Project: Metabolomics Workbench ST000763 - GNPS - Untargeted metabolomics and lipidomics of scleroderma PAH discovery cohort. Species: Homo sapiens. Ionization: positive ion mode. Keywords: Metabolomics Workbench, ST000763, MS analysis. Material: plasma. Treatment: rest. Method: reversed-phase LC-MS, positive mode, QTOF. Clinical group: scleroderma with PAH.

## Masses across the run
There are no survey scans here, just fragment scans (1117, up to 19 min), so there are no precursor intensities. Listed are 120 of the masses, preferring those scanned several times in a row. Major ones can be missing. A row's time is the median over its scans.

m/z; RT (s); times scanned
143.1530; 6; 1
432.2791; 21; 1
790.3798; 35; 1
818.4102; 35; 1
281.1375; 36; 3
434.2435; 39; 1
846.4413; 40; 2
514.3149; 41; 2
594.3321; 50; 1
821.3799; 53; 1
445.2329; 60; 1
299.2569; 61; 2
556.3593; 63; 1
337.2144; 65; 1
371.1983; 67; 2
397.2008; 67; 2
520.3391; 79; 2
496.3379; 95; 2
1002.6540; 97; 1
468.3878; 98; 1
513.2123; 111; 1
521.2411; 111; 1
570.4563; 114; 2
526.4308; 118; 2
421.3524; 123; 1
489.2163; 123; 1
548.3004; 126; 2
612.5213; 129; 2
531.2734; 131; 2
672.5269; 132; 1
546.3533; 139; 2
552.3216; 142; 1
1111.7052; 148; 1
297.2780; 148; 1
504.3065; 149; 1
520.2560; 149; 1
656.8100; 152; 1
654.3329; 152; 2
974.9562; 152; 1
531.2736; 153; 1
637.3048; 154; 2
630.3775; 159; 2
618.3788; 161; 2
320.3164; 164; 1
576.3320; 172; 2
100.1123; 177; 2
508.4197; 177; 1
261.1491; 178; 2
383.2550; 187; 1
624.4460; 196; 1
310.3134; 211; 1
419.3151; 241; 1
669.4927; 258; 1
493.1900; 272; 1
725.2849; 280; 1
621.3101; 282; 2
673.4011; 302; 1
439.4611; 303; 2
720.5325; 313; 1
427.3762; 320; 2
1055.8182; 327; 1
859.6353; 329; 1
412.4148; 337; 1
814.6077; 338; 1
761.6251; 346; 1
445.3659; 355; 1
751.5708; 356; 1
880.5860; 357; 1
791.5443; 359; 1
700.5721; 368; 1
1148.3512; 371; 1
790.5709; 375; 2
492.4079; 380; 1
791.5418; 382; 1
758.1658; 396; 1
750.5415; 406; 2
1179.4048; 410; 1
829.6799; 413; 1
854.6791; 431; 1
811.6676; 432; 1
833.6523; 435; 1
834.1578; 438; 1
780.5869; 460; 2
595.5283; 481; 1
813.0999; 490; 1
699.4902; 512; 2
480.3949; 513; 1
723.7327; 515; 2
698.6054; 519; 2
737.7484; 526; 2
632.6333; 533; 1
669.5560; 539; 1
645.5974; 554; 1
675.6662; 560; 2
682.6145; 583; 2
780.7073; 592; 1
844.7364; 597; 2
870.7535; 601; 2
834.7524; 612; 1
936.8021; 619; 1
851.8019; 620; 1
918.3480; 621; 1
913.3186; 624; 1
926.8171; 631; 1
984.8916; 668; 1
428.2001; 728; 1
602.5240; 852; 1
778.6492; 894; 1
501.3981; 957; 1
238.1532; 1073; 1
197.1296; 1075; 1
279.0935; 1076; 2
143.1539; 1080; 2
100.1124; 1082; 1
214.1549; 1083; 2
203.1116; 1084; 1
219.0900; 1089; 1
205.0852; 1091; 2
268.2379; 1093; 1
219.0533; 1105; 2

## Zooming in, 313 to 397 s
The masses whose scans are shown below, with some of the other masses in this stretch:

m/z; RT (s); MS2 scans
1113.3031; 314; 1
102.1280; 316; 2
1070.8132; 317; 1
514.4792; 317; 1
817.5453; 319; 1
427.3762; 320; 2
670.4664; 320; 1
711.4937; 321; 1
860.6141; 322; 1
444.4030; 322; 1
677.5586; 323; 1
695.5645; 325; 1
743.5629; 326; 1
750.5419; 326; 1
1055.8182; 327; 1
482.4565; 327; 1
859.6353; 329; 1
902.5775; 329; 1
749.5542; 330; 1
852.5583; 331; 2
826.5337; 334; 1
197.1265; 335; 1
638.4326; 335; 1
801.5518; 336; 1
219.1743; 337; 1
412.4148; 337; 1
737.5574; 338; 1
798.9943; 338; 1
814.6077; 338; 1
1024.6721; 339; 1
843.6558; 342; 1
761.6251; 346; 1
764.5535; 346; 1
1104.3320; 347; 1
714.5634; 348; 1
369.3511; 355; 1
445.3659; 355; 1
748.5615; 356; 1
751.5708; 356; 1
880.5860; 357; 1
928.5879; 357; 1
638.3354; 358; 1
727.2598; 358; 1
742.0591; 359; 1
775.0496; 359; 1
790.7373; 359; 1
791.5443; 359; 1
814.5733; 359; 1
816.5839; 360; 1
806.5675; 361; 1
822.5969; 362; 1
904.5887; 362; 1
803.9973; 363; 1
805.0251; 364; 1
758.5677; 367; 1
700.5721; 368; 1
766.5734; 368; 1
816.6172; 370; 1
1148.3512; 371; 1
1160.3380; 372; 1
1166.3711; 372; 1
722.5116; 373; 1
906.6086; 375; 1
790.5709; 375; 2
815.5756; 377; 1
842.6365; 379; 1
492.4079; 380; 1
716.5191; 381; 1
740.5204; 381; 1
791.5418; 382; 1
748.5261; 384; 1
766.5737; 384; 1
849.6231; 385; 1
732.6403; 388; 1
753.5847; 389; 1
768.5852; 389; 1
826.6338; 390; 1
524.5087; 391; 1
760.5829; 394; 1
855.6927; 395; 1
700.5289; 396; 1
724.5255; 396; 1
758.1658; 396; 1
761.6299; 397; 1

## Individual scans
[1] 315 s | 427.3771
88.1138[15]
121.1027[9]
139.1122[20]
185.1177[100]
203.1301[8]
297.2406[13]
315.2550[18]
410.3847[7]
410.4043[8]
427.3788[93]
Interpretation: Ion C26H51O4+, likely [M+H]+ of C26H50O4; structure open. A better scan would help confirm this. Estimated probability 0.84.
Possible structures for C26H50O4 [M+H]+ (probability): Dioctyl sebacate, CCCCCCCCOC(=O)CCCCCCCCC(=O)OCCCCCCCC, p=29%; bis (2ethylhexyl) sebacate, CCCCC(CC)COC(=O)CCCCCCCCC(=O)OCC(CC)CCCC, p=6%; 10-O-(2-ethylhexyl) 1-O-octyl decanedioate, CCCCCCCCOC(=O)CCCCCCCCC(=O)OCC(CC)CCCC, p=4%; bis(6-methylheptyl) decanedioate, CC(C)CCCCCOC(=O)CCCCCCCCC(=O)OCCCCCC(C)C, p=3%; other, p=58%
Fragment ions: 121.1027 C9H13+; 139.1122 C9H15O+; 185.1177 C10H17O3+; 297.2406 C18H33O3+ loss of C8H18O; 315.2550 C18H35O4+ loss of C8H16; 427.3788 precursor

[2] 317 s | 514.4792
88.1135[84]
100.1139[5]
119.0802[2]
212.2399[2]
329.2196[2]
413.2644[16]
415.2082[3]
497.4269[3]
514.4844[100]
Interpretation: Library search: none. Candidate ion formulas, none certain: C31H64NO4+, score 0.40. By mass alone: 88.1135 C5H14N+.

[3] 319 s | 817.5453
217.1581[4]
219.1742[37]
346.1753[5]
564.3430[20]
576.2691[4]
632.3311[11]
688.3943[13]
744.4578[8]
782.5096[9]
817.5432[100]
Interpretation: Ion C48H73N4O7+, likely [M+NH4]+ of C48H69N3O7; structure open. Estimated probability 0.74. Likely class: Benzene and substituted derivatives.
Possible structures for C48H69N3O7 [M+NH4]+ (probability): CC(C)(C)c1cc(Cn2c(=O)n(Cc3cc(C(C)(C)C)c(O)c(C(C)(C)C)c3)c(=O)n(C(O)c3cc(C(C)(C)C)c(O)c(C(C)(C)C)c3)c2=O)cc(C(C)(C)C)c1O (in silico), p=12%; CC(C)(C)c1cc(Cn2c(=O)n(Cc3cc(C(C)(C)C)c(O)c(C(C)(C)C)c3)c(=O)n(Cc3cc(C(C)(C)C)c(O)c(C(C)(C)CO)c3)c2=O)cc(C(C)(C)C)c1O (in silico), p=4%; other, p=84%
Fragment ions: 217.1581 C15H21O+; 219.1742 C15H23O+; 346.1753 C18H24N3O4+; 564.3430 C33H46N3O5+; 576.2691 C32H38N3O7+; 632.3311 C36H46N3O7+ loss of C12H27N; 688.3943 C40H54N3O7+ loss of C8H19N; 744.4578 C44H62N3O7+ loss of C4H11N; 782.5096 C48H68N3O6+ loss of H2O + NH3; 817.5432 precursor

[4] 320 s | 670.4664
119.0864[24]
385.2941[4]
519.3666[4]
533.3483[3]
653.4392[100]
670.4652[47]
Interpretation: Ion C40H64NO7+, likely [M+NH4]+ of C40H60O7; structure open. Estimated probability 0.79.
Fragment ions: 119.0864 C9H11+; 519.3666 C31H51O6+ loss of C9H13NO; 653.4392 C40H61O7+ loss of NH3; 670.4652 precursor

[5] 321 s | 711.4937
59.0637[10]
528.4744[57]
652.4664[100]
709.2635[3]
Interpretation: Ion formula probably C42H67N2O7+. This ion alone may not settle the call. Estimated probability 0.81.

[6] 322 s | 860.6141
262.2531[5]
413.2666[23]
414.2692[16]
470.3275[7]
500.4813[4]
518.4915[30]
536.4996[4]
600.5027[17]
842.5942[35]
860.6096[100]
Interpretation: Ion C46H86NO13+, likely [M+H]+ of C46H85NO13; structure open. Estimated probability 0.97.
Fragment ions: 262.2531 C18H32N+; 413.2666 C26H37O4+; 414.2692 C18H40NO9+; 470.3275 C29H44NO4+; 500.4813 C34H62NO+; 518.4915 C34H64NO2+; 842.5942 C46H84NO12+ loss of H2O; 860.6096 precursor

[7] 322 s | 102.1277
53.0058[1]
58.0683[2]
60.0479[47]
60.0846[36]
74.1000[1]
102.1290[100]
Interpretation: Ion formula probably C6H16N+.

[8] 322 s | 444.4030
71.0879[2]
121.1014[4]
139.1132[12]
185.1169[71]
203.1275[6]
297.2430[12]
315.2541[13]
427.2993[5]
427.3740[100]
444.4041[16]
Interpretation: Appears at about the same time as scan 1, and together they fit one molecule, C26H50O4, as [M+H]+ there and [M+NH4]+ here. The ion is then C26H54NO4+.

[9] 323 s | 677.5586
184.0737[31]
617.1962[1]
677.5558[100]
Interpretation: Tentatively the lipid SM 32:0;O2 (C37H77N2O6P, [M+H]+). Estimated probability 0.68.
Fragment ions: 184.0737 C5H15NO4P+; 677.5558 precursor

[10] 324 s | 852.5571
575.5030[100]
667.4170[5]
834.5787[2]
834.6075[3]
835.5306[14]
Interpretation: PI 34:2, C43H79O13P, [M+NH4]+; phosphatidylinositol by its class-specific fragments. Sum composition; the individual chains are not resolved.
Fragment ions: 575.5030 C37H67O4+; 667.4170 C33H64O11P+ loss of C10H19NO2; 835.5306 C43H80O13P+ loss of NH3

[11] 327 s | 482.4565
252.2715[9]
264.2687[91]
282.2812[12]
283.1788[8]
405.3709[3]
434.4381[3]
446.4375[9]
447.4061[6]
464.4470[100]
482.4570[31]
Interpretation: The fragments point to ceramide: Cer 18:1;O2/12:0, C30H59NO3, [M+H]+.
Fragment ions: 264.2687 C18H34N+; 282.2812 C18H36NO+; 446.4375 C30H56NO+ loss of 2 H2O; 464.4470 C30H58NO2+ loss of H2O; 482.4570 precursor

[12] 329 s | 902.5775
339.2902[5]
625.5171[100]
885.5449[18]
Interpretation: Level 3: PI 38:5 | C47H81O13P | [M+NH4]+. Sum composition; the individual chains are not resolved.
Fragment ions: 339.2902 C21H39O3+; 885.5449 C47H82O13P+ loss of NH3

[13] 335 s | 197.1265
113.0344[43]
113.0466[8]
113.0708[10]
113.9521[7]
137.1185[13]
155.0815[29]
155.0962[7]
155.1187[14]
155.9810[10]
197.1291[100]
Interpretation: Ion formula probably C10H17N2O2+. A better scan would help confirm this. Estimated probability 0.61.
Fragment ions: 113.0344 C4H5N2O2+ loss of C6H12; 113.0708 C5H9N2O+ loss of C5H8O; 155.0815 C7H11N2O2+ loss of C3H6; 155.1187 C8H15N2O+ loss of C2H2O; 197.1291 precursor

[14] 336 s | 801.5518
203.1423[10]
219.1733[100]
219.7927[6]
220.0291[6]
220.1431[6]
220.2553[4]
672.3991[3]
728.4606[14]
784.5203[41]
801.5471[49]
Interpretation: [M+NH4]+ of C48H69N3O6; best candidate, uncertain: Irganox 3114, CC(C)(C)c1cc(Cn2c(=O)n(Cc3cc(C(C)(C)C)c(O)c(C(C)(C)C)c3)c(=O)n(Cc3cc(C(C)(C)C)c(O)c(C(C)(C)C)c3)c2=O)cc(C(C)(C)C)c1O. Estimated probability 0.66.
Possible structures for C48H69N3O6 [M+NH4]+ (probability): Irganox 3114, CC(C)(C)c1cc(Cn2c(=O)n(Cc3cc(C(C)(C)C)c(O)c(C(C)(C)C)c3)c(=O)n(Cc3cc(C(C)(C)C)c(O)c(C(C)(C)C)c3)c2=O)cc(C(C)(C)C)c1O, p=66%; other, p=34%
Fragment ions: 203.1423 C14H19O+; 220.1431 C12H18N3O+; 728.4606 C44H62N3O6+ loss of C4H11N; 801.5471 precursor

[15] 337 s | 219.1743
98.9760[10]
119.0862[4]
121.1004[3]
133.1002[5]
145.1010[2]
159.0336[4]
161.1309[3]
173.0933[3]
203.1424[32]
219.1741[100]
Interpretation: The ion is C15H23O+. Estimated probability 1.00.
Fragment ions: 119.0862 C9H11+ loss of C6H12O; 121.1004 C9H13+ loss of C6H10O; 133.1002 C10H13+ loss of C5H10O; 145.1010 C11H13+ loss of C4H10O; 203.1424 C14H19O+ loss of CH4; 219.1741 precursor

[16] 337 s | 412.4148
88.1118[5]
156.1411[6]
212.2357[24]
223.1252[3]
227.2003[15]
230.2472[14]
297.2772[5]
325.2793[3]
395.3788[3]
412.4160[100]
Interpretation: Ion C26H54NO2+, likely [M+H]+ of C26H53NO2; structure open. A better scan would help confirm this. Estimated probability 0.93.
Possible structures for C26H53NO2 [M+H]+ (probability): CCCCCCCCCCCCNCCOC(=O)CCCCCCCCCCC (in silico), p=12%; other, p=88%
Fragment ions: 88.1118 C5H14N+; 227.2003 C14H27O2+ loss of C12H27N; 230.2472 C14H32NO+ loss of C12H22O; 297.2772 C19H37O2+ loss of C7H17N; 412.4160 precursor

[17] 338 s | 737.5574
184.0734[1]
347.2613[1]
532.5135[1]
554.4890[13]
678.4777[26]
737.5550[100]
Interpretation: The ion is C40H79N2NaO6P+.

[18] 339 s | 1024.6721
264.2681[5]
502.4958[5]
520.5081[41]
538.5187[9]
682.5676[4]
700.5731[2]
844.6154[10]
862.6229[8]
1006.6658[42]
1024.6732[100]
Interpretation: Ion C52H98NO18+, likely [M+H]+ of C52H97NO18; structure open. Estimated probability 0.99.
Possible structures for C52H97NO18 [M+H]+ (probability): CCCCCCCCCCCCCC=CC(O)C(COC1OC(CO)C(OC2OC(CO)C(OC3OC(CO)C(O)C(O)C3O)C(O)C2O)C(O)C1O)NC(=O)CCCCCCCCCCCCCCC, p=27%; iGb3Cer d18:1/16:0, CCCCCCCCCCCCCC=CC(O)C(COC1OC(CO)C(OC2OC(CO)C(O)C(OC3OC(CO)C(O)C(O)C3O)C2O)C(O)C1O)NC(=O)CCCCCCCCCCCCCCC, p=7%; CCCCCCCCCCCCCC=CC(O)C(COC1OC(COC2OC(COC3OC(CO)C(O)C(O)C3O)C(O)C(O)C2O)C(O)C(O)C1O)NC(=O)CCCCCCCCCCCCCCC, p=4%; other, p=62%
Fragment ions: 264.2681 C18H34N+; 502.4958 C34H64NO+; 682.5676 C40H76NO7+; 844.6154 C46H86NO12+ loss of C6H12O6; 862.6229 C46H88NO13+ loss of C6H10O5; 1006.6658 C52H96NO17+ loss of H2O; 1024.6732 precursor

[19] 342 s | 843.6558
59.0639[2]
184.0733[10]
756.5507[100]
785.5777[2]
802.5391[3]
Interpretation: Ion C47H92N2O8P+, likely [M+NH4]+ of C47H88NO8P; structure open. Estimated probability 0.82.
Fragment ions: 184.0733 C5H15NO4P+; 756.5507 C42H79NO8P+ loss of C5H13N

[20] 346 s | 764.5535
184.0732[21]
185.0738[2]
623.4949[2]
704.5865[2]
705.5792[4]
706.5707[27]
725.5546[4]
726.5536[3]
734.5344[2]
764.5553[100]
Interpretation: [M+H]+ of PC O-36:6, C44H78NO7P (rule-based lipid annotation). Sum composition; the individual chains are not resolved.
Fragment ions: 184.0732 C5H15NO4P+; 725.5546 C42H78O7P+ loss of C2HN; 764.5553 precursor

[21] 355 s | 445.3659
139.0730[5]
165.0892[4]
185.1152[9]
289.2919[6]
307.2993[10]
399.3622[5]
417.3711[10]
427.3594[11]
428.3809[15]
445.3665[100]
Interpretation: The ion is C29H49O3+. A better scan would help confirm this.

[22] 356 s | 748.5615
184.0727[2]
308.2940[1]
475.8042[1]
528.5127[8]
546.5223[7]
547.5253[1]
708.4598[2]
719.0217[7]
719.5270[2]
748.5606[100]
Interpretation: Tentatively the lipid PC O-36:5 (C44H80NO7P, [M+H-H2O]+). A better scan would help confirm this. Estimated probability 0.66.
Fragment ions: 184.0727 C5H15NO4P+; 308.2940 C20H38NO+; 528.5127 C36H66NO+; 546.5223 C36H68NO2+; 748.5606 precursor

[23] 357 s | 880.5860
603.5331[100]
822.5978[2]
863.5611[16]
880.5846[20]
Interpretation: Ion C45H87NO13P+, likely [M+NH4]+ of C45H83O13P; structure open. Estimated probability 0.99.
Fragment ions: 603.5331 C39H71O4+; 863.5611 C45H84O13P+ loss of NH3; 880.5846 precursor

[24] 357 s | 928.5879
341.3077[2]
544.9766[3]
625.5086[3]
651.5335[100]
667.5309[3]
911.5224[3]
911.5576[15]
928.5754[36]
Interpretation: phosphatidylinositol; PI 40:6; C49H83O13P; [M+NH4]+. Only the total of carbons and double bonds is known.

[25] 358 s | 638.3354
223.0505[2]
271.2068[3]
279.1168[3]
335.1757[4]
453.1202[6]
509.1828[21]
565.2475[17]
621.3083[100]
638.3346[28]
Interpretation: Ion formula probably C33H54NO7P2+. Estimated probability 0.59.
Possible structures for C33H50O7P2 [M+NH4]+ (probability): CC(C)(C)c1ccc(OP2OCC3(CO2)COP(=O)(Oc2ccc(C(C)(C)C)cc2C(C)(C)C)OC3)c(C(C)(C)C)c1, p=39%; other, p=61%
Fragment ions: 453.1202 C21H27O7P2+ loss of C12H27N; 509.1828 C25H35O7P2+ loss of C8H19N; 565.2475 C29H43O7P2+ loss of C4H11N; 621.3083 C33H51O7P2+ loss of NH3; 638.3346 precursor

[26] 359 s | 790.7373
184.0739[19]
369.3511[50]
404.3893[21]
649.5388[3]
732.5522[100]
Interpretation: Ion formula probably C54H96NO2+.

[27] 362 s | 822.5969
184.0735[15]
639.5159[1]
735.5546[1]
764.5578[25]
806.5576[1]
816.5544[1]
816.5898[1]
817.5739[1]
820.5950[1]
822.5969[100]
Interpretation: Precursor ion composition C47H85NO8P+; no structure assigned.
Fragment ions: 184.0735 C5H15NO4P+; 764.5578 C44H79NO7P+ loss of C3H6O

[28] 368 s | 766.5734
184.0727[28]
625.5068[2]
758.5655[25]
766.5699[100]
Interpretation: The ion is C44H81NO7P+. Estimated probability 0.91. Likely class: Glycerophospholipids.
Fragment ions: 184.0727 C5H15NO4P+; 766.5699 precursor

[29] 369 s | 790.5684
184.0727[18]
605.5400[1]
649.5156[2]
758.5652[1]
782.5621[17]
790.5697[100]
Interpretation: Level 3: PC O-38:7 | C46H80NO7P | [M+H]+.
Fragment ions: 184.0727 C5H15NO4P+; 790.5697 precursor

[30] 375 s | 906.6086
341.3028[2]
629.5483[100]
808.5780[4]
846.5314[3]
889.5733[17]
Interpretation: PI 38:3, C47H85O13P, [M+NH4]+; phosphatidylinositol by its class-specific fragments.

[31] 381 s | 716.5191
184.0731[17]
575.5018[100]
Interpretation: The ion is C39H75NO8P+. Estimated probability 0.99.
Fragment ions: 184.0731 C5H15NO4P+; 575.5018 C37H67O4+ loss of C2H8NO4P

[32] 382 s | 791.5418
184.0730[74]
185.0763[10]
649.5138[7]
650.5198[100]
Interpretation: Ion formula probably C45H77NO8P+. The selected precursor is its M+1 isotope peak. Estimated probability 0.66.

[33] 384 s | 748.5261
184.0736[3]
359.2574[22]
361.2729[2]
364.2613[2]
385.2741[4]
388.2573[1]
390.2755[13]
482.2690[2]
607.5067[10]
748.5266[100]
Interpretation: The ion is C43H75NO7P+. Estimated probability 1.00. Likely class: Glycerophospholipids.
Fragment ions: 184.0736 C5H15NO4P+; 359.2574 C23H35O3+; 361.2729 C23H37O3+; 390.2755 C20H41NO4P+; 482.2690 C25H41NO6P+; 748.5266 precursor

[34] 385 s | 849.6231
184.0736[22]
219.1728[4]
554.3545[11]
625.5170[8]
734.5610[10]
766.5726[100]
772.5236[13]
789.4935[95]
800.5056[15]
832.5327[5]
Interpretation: Ion formula probably C49H87NO8P+. The selected precursor is its M+1 isotope peak.

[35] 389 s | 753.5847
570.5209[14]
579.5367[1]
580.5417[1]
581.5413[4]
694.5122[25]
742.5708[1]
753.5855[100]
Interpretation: Ion C41H83N2NaO6P+, likely [M+Na]+ of C41H83N2O6P; structure open. Estimated probability 0.85.
Fragment ions: 694.5122 C38H74NNaO6P+ loss of C3H9N; 753.5855 precursor

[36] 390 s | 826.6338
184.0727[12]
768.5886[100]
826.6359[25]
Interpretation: Ion formula probably C45H90NNaO8P+. This ion alone may not settle the call. Estimated probability 0.74.

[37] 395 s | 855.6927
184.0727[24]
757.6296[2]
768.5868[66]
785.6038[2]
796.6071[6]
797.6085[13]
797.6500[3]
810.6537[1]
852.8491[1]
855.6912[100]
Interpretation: Ion formula probably C49H96N2O7P+.
Fragment ions: 184.0727 C5H15NO4P+; 768.5868 C44H83NO7P+ loss of C5H13N; 797.6500 C46H90N2O6P+ loss of C3H6O; 855.6912 precursor

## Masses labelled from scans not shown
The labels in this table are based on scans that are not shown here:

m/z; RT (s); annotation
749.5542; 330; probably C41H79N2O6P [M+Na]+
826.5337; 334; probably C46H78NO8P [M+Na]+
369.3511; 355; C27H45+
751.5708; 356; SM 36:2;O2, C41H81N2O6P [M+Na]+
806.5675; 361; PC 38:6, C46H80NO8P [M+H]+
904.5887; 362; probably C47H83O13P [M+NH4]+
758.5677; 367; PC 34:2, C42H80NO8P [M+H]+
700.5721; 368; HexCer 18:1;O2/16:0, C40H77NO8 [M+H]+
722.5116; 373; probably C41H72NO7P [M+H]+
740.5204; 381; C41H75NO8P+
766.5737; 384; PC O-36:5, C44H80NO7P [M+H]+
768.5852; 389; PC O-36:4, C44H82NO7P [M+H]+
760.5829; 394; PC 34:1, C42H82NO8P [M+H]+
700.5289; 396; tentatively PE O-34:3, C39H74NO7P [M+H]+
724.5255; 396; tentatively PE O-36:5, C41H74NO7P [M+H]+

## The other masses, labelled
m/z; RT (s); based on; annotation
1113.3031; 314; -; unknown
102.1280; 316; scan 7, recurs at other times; tentatively C6H16N+ (perhaps background, or a peak's tail)
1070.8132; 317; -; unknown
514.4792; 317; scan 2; unknown
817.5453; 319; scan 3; probably C48H69N3O7 [M+NH4]+
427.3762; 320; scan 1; probably C26H50O4 [M+H]+
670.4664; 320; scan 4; probably C40H60O7 [M+NH4]+
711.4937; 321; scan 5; tentatively C42H67N2O7+
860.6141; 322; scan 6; probably C46H85NO13 [M+H]+
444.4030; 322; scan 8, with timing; probably [M+NH4]+ of the molecule that gives 427.3762 (C26H50O4)
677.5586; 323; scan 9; tentatively SM 32:0;O2, C37H77N2O6P [M+H]+
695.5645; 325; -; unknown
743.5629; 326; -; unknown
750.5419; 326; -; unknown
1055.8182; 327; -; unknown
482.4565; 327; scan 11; Cer 18:1;O2/12:0, C30H59NO3 [M+H]+
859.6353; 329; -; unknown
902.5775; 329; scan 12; PI 38:5, C47H81O13P [M+NH4]+
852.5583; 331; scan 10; PI 34:2, C43H79O13P [M+NH4]+
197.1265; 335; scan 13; tentatively C10H17N2O2+
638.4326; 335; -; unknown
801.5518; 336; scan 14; tentatively Irganox 3114, C48H69N3O6 [M+NH4]+, usually a lab contaminant
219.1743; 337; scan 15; C15H23O+
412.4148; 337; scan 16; probably C26H53NO2 [M+H]+
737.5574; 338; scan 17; probably C40H79N2NaO6P+
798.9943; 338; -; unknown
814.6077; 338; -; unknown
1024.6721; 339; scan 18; probably C52H97NO18 [M+H]+
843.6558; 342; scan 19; probably C47H88NO8P [M+NH4]+
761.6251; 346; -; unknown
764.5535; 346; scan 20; PC O-36:6, C44H78NO7P [M+H]+
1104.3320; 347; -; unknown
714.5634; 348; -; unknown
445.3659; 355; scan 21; probably C29H49O3+
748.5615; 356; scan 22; tentatively PC O-36:5, C44H80NO7P [M+H-H2O]+
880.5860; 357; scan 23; probably C45H83O13P [M+NH4]+
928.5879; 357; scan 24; PI 40:6, C49H83O13P [M+NH4]+
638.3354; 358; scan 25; tentatively C33H54NO7P2+
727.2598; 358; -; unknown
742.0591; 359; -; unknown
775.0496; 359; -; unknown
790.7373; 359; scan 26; tentatively C54H96NO2+
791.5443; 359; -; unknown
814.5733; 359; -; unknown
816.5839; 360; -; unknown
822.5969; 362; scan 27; C47H85NO8P+
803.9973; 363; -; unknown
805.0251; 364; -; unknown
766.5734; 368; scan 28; C44H81NO7P+
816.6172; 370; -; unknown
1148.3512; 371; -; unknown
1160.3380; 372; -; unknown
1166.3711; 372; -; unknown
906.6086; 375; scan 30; PI 38:3, C47H85O13P [M+NH4]+
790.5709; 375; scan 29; PC O-38:7, C46H80NO7P [M+H]+
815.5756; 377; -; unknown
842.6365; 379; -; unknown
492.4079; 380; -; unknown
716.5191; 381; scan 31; C39H75NO8P+
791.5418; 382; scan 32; perhaps an isotope peak of C45H77NO8P+
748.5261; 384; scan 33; C43H75NO7P+
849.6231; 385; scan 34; perhaps an isotope peak of C49H87NO8P+
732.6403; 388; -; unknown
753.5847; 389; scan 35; probably C41H83N2O6P [M+Na]+
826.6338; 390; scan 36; tentatively C45H90NNaO8P+
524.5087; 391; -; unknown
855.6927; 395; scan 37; tentatively C49H96N2O7P+
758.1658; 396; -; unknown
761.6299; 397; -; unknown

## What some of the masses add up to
- At 320 s, 2 masses probably come from one molecule, C26H50O4: 427.3762 [M+H]+ and 444.4030 [M+NH4]+.